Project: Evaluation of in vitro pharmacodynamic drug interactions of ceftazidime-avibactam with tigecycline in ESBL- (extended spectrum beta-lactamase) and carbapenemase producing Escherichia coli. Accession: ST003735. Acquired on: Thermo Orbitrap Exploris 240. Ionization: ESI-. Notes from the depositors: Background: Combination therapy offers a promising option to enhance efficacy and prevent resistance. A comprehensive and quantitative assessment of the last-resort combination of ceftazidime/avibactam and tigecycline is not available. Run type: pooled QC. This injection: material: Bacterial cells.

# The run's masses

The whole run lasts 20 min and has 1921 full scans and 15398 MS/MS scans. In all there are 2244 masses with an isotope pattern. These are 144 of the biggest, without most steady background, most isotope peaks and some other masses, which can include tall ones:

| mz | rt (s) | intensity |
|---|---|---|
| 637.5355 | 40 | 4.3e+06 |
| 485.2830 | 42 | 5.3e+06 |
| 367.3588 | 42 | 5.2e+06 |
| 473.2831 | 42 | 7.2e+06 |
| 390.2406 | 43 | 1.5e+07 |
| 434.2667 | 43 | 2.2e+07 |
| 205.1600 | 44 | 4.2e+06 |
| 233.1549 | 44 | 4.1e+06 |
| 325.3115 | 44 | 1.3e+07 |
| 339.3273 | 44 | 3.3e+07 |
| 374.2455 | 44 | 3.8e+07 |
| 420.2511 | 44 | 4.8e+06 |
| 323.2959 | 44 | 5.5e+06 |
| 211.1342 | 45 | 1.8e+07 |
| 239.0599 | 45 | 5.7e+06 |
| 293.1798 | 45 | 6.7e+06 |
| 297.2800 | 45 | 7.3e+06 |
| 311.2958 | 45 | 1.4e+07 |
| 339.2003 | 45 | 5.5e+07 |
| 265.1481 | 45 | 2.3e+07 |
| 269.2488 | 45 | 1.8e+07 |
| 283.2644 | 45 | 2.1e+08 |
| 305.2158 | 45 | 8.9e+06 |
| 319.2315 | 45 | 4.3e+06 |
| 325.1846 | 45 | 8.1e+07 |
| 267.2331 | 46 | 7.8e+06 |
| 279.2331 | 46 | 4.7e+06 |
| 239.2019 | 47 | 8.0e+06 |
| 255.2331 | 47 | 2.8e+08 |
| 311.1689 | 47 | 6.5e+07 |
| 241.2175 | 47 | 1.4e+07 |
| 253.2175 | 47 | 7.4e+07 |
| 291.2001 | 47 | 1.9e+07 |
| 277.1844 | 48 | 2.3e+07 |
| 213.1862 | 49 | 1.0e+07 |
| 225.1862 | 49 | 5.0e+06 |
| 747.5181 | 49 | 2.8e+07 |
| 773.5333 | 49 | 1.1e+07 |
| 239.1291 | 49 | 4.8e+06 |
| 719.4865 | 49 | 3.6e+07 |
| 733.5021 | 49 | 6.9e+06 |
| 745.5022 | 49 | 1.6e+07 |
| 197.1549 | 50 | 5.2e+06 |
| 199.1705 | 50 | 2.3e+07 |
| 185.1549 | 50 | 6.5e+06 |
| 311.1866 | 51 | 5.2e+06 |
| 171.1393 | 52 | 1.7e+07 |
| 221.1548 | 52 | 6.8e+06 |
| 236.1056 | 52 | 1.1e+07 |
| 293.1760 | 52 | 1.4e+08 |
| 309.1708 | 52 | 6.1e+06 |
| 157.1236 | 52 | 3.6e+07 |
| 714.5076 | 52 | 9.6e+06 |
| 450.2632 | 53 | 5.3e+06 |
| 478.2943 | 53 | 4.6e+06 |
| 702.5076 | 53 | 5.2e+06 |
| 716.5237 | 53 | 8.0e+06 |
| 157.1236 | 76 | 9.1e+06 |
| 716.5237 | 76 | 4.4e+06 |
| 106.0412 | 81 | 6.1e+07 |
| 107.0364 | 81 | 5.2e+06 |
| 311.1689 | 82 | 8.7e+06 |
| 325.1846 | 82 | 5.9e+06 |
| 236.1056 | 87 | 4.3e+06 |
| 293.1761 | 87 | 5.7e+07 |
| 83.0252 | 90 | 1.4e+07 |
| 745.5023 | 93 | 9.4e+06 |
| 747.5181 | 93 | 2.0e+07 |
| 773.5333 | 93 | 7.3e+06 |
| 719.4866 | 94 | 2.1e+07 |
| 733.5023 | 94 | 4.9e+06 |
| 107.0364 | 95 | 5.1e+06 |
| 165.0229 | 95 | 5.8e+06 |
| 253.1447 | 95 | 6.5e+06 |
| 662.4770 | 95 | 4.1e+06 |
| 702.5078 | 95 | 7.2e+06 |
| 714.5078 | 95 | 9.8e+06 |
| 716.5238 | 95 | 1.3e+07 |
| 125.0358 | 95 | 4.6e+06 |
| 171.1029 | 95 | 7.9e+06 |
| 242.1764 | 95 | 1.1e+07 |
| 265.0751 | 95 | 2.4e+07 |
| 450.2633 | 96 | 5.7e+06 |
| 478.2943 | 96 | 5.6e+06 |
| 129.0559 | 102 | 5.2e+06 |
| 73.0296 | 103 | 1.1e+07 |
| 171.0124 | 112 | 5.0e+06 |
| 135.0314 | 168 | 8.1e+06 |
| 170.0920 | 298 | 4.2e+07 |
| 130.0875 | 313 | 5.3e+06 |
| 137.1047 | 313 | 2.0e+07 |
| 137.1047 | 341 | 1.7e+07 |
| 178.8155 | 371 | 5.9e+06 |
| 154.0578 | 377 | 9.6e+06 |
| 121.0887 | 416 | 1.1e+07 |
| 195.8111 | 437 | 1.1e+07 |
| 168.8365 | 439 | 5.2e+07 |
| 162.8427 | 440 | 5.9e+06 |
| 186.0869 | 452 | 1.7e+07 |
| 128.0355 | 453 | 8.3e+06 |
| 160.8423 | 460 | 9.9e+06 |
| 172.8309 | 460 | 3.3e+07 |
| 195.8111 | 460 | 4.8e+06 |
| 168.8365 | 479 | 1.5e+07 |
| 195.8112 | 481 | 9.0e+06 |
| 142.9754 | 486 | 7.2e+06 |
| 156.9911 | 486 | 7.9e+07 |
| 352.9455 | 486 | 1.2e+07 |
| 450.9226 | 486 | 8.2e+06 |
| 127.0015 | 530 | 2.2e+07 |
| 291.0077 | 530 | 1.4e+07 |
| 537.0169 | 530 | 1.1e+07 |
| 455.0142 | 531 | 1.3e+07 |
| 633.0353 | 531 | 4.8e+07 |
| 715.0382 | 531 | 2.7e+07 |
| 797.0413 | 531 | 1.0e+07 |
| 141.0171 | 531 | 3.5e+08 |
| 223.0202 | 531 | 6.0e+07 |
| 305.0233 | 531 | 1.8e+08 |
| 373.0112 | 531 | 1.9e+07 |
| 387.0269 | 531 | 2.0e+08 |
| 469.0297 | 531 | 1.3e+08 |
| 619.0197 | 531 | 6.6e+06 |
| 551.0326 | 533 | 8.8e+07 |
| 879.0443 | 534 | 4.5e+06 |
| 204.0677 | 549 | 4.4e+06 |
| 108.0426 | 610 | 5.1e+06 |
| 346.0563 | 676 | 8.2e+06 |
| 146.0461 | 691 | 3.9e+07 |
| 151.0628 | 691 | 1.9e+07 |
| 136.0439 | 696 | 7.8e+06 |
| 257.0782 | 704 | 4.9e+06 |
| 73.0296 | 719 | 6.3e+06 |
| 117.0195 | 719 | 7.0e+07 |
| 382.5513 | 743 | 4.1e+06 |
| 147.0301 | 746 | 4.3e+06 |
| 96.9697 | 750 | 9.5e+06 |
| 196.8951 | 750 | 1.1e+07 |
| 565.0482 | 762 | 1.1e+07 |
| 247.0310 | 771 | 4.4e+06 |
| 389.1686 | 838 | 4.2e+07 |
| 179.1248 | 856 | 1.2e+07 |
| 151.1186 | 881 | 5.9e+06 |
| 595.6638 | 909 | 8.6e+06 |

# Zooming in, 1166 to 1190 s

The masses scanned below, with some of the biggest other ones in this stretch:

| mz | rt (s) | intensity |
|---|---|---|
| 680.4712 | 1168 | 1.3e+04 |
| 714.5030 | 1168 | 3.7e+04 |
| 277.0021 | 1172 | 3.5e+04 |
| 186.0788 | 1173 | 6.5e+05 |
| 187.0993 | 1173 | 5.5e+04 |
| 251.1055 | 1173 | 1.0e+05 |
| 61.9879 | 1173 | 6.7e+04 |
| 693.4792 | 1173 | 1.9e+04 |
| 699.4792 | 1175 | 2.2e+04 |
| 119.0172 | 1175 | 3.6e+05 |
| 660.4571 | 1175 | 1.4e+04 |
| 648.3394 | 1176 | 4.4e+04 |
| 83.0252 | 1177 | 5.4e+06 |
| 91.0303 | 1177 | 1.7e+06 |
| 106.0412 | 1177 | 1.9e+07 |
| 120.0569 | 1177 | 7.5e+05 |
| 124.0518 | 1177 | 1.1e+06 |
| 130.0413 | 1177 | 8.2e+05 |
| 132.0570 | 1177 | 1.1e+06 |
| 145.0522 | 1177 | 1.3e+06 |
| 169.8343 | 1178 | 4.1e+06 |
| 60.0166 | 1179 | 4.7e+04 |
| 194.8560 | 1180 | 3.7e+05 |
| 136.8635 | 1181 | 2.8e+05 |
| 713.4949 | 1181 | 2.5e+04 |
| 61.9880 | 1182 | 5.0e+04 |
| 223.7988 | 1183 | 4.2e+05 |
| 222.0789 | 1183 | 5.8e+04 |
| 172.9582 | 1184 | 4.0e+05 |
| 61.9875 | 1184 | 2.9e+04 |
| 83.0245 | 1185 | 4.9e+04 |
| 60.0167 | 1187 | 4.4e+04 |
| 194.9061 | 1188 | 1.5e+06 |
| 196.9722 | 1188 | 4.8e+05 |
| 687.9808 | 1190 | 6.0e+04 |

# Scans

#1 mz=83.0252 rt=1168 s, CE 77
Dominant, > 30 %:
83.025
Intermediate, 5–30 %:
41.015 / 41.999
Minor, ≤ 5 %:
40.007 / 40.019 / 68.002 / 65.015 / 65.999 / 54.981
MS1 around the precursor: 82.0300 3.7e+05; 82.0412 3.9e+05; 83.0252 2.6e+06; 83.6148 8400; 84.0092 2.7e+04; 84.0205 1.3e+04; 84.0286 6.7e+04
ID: C3H3N2O-; most likely C3H4N2O as [M-H]-. No structure assigned.
Peaks: 83.025 = C3H3N2O- (precursor); 68.002 = C2N2O-•; 65.999 = C3NO- (NH3 lost); 65.015 = C3HN2- (H2O lost); 41.999 = CNO- (C2H3N lost); 40.019 = C2H2N- (HNCO lost)
Ranked candidates for C3H4N2O [M-H]-: 0.31 N-cyanoacetamide, CC(=O)NC#N; 0.69 none of these

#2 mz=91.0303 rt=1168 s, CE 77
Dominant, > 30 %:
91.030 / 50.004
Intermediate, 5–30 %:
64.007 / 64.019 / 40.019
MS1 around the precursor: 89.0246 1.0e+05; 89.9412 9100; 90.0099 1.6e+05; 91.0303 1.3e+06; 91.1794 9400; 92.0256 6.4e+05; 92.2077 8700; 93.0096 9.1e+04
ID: Composition C5H3N2-; not identified further.
Peaks: 91.030 = C5H3N2- (precursor); 64.019 = C4H2N- (HCN lost); 64.007 = C3N2-•; 50.004 = C3N- (C2H3N lost)

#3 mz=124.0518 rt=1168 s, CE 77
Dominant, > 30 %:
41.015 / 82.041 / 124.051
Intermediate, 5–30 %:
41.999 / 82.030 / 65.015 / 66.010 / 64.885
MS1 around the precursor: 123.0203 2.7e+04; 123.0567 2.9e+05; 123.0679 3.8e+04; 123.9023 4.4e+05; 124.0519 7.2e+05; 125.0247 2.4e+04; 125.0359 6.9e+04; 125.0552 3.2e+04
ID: C5H6N3O-; most likely C5H7N3O as [M-H]-. No structure assigned.
Peaks: 124.051 = C5H6N3O- (precursor); 82.041 = C3H4N3- (C2H2O lost); 82.030 = C4H4NO- (CH2N2 lost); 65.015 = C3HN2- (C2H5NO lost); 41.999 = CNO- (C4H6N2 lost)
Ranked candidates for C5H7N3O [M-H]-: 0.06 CC1=NC(=N)NC(=O)C1 (in silico); 0.04 6-amino-2-imino-3H-pyridin-4-ol, N=C1CC(O)=CC(N)=N1; 0.90 none of these

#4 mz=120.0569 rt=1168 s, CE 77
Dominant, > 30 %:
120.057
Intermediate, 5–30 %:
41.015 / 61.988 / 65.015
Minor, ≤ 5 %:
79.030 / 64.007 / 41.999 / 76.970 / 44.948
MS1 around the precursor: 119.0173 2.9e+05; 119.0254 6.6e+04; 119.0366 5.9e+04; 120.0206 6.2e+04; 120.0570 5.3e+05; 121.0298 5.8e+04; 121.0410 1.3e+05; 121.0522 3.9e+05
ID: Composition C6H6N3-; not identified further.
Peaks: 120.057 = C6H6N3- (precursor); 79.030 = C4H3N2- (C2H3N lost); 65.015 = C3HN2- (C3H5N lost); 64.007 = C3N2-•

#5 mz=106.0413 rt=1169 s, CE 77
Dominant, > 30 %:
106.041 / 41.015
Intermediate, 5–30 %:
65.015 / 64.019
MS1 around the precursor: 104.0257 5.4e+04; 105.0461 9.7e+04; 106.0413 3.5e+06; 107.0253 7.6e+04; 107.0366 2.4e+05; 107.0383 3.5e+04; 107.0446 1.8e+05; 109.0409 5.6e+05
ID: C5H4N3-; most likely C5H5N3 as [M-H]-. No structure assigned.
Peaks: 106.041 = C5H4N3- (precursor); 65.015 = C3HN2- (C2H3N lost); 64.019 = C4H2N- (CH2N2 lost)

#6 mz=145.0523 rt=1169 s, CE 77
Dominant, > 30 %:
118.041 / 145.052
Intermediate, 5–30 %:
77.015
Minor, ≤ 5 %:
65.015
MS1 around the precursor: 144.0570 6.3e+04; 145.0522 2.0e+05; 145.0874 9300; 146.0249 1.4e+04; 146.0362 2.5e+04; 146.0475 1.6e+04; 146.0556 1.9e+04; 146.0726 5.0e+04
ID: C7H5N4-; most likely C7H6N4 as [M-H]-. No structure assigned.
Peaks: 145.052 = C7H5N4- (precursor); 118.041 = C6H4N3- (HCN lost); 77.015 = C4HN2- (C3H4N2 lost); 65.015 = C3HN2- (C4H4N2 lost)

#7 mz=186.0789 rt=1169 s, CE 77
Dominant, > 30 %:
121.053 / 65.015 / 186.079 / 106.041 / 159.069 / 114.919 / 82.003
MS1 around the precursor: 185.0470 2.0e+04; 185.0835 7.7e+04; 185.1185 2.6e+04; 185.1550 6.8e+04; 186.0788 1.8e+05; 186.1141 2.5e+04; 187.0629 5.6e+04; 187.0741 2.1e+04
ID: C9H8N5-; most likely C9H9N5 as [M-H]-. No structure assigned.
Peaks: 186.079 = C9H8N5- (precursor); 121.053 = C5H5N4- (C4H3N lost); 106.041 = C5H4N3- (C4H4N2 lost); 65.015 = C3HN2-

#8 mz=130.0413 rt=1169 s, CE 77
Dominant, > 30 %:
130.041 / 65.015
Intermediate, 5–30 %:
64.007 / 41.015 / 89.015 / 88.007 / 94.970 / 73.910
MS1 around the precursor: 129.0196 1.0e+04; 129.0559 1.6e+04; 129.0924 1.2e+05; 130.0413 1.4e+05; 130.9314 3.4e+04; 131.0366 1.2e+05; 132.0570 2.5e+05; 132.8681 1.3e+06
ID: Composition C7H4N3-; not identified further.
Peaks: 130.041 = C7H4N3- (precursor); 65.015 = C3HN2- (C4H3N lost); 64.007 = C3N2-•

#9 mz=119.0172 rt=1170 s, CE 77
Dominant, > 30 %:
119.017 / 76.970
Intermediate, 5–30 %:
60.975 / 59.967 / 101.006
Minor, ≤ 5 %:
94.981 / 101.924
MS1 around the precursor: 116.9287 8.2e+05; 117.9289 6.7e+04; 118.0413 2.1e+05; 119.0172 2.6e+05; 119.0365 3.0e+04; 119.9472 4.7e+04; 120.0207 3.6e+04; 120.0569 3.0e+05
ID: Ion formula probably C4H7O2S-. Likely class: Sulfonyls.
Peaks: 119.017 = C4H7O2S- (precursor); 101.006 = C4H5OS- (H2O lost); 76.970 = CHO2S- (C3H6 lost); 60.975 = CHOS- (C3H6O lost)

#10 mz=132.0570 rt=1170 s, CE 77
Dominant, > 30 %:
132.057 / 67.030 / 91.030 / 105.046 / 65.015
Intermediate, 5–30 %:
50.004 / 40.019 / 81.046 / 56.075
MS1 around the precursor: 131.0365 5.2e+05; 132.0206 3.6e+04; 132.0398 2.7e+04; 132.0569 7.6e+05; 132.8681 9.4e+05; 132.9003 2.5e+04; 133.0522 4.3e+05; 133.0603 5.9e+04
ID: Composition C7H6N3-; not identified further.
Peaks: 132.057 = C7H6N3- (precursor); 105.046 = C6H5N2- (HCN lost); 91.030 = C5H3N2- (C2H3N lost); 67.030 = C3H3N2- (C4H3N lost); 65.015 = C3HN2- (C4H5N lost); 50.004 = C3N- (C4H6N2 lost); 40.019 = C2H2N- (C5H4N2 lost)

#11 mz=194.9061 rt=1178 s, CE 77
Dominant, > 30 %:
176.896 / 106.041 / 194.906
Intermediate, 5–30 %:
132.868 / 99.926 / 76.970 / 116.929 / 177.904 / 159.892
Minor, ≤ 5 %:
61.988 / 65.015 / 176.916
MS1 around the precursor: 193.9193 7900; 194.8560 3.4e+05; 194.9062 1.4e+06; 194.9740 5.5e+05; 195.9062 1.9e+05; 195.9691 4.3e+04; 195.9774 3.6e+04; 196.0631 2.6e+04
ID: Reads as inorganic or metal-containing ion.

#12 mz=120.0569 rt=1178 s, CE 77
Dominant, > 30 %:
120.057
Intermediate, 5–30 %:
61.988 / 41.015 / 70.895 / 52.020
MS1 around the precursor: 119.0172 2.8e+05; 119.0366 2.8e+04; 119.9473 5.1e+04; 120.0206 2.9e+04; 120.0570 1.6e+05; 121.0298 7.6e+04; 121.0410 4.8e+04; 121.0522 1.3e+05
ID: Composition C6H6N3-; not identified further. This scan alone may not settle the call.

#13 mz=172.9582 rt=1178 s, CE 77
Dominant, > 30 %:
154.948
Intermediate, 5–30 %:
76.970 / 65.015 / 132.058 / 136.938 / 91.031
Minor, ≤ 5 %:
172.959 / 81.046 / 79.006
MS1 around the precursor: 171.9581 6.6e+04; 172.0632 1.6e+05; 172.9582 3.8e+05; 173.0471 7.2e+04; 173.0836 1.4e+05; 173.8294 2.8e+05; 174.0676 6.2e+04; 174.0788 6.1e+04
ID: Reads as inorganic or metal-containing ion. This scan alone may not settle the call.

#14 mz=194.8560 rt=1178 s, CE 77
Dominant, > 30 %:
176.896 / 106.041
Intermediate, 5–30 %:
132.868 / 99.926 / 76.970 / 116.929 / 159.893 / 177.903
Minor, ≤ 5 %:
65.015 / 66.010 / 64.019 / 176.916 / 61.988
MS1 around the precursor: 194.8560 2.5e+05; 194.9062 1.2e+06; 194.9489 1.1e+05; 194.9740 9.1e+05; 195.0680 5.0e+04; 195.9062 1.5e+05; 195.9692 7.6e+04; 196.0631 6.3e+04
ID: Reads as inorganic or metal-containing ion. The spectrum may be mixed.

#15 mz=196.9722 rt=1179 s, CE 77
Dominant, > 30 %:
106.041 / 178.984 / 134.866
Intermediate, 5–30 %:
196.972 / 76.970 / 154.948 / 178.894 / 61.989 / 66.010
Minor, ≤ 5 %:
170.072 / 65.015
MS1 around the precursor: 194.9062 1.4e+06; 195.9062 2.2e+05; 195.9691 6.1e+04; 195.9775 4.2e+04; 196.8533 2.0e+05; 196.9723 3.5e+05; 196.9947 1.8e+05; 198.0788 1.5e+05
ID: Reads as inorganic or metal-containing ion. The spectrum may be mixed.

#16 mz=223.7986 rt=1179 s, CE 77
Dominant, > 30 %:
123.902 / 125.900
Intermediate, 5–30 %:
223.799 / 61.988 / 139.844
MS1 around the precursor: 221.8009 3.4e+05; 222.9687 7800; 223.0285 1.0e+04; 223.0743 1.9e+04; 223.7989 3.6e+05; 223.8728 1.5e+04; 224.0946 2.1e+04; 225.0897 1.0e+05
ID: Reads as inorganic or metal-containing ion.

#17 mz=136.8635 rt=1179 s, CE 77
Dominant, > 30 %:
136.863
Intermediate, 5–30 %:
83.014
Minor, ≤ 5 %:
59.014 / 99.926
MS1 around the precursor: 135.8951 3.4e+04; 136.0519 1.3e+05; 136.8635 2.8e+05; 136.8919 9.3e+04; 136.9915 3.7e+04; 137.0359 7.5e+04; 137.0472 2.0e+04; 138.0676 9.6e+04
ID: Reads as inorganic or metal-containing ion. This scan alone may not settle the call. The spectrum may be mixed.

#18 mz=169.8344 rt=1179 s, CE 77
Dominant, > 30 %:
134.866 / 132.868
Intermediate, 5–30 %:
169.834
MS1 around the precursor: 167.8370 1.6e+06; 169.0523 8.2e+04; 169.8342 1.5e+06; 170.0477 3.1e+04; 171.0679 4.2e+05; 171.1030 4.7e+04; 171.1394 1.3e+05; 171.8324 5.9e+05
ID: Reads as inorganic or metal-containing ion. This scan alone may not settle the call.

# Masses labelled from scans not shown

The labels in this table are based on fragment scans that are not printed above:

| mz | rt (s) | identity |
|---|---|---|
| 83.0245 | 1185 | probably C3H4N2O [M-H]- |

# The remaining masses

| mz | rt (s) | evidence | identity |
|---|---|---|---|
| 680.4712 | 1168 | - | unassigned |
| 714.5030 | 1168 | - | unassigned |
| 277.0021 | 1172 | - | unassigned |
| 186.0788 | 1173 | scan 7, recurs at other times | probably C9H9N5 [M-H]- (perhaps background, or a peak's tail) |
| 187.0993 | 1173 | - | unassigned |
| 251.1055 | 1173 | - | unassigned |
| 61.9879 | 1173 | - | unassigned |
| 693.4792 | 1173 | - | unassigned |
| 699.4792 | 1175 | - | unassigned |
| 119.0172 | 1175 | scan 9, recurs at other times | tentatively C4H7O2S- (perhaps background, or a peak's tail) |
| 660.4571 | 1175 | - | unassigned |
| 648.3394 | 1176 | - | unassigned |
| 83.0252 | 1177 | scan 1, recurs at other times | probably C3H4N2O [M-H]- (perhaps background, or a peak's tail) |
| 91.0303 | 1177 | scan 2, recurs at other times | C5H3N2- (perhaps background, or a peak's tail) |
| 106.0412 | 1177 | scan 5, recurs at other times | probably C5H5N3 [M-H]- (perhaps background, or a peak's tail) |
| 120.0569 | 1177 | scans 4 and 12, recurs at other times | C6H6N3- (perhaps background, or a peak's tail) |
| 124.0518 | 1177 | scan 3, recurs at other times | probably C5H7N3O [M-H]- (perhaps background, or a peak's tail) |
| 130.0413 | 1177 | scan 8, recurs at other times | C7H4N3- (perhaps background, or a peak's tail) |
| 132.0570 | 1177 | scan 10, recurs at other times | C7H6N3- (perhaps background, or a peak's tail) |
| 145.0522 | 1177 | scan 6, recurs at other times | probably C7H6N4 [M-H]- (perhaps background, or a peak's tail) |
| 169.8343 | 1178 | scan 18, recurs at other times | probably an inorganic or metal-containing ion (perhaps background, or a peak's tail) |
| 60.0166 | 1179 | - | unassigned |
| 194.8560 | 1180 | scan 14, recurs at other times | probably an inorganic or metal-containing ion (perhaps background, or a peak's tail) |
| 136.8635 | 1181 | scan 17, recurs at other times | probably an inorganic or metal-containing ion (perhaps background, or a peak's tail) |
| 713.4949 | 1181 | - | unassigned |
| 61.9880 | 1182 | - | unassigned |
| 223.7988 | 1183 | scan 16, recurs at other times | probably an inorganic or metal-containing ion (perhaps background, or a peak's tail) |
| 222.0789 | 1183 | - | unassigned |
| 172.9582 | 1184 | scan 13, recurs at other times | probably an inorganic or metal-containing ion (perhaps background, or a peak's tail) |
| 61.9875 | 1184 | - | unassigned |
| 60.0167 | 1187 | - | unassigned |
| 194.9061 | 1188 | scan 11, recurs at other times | probably an inorganic or metal-containing ion (perhaps background, or a peak's tail) |
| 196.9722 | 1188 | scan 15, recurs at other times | probably an inorganic or metal-containing ion (perhaps background, or a peak's tail) |
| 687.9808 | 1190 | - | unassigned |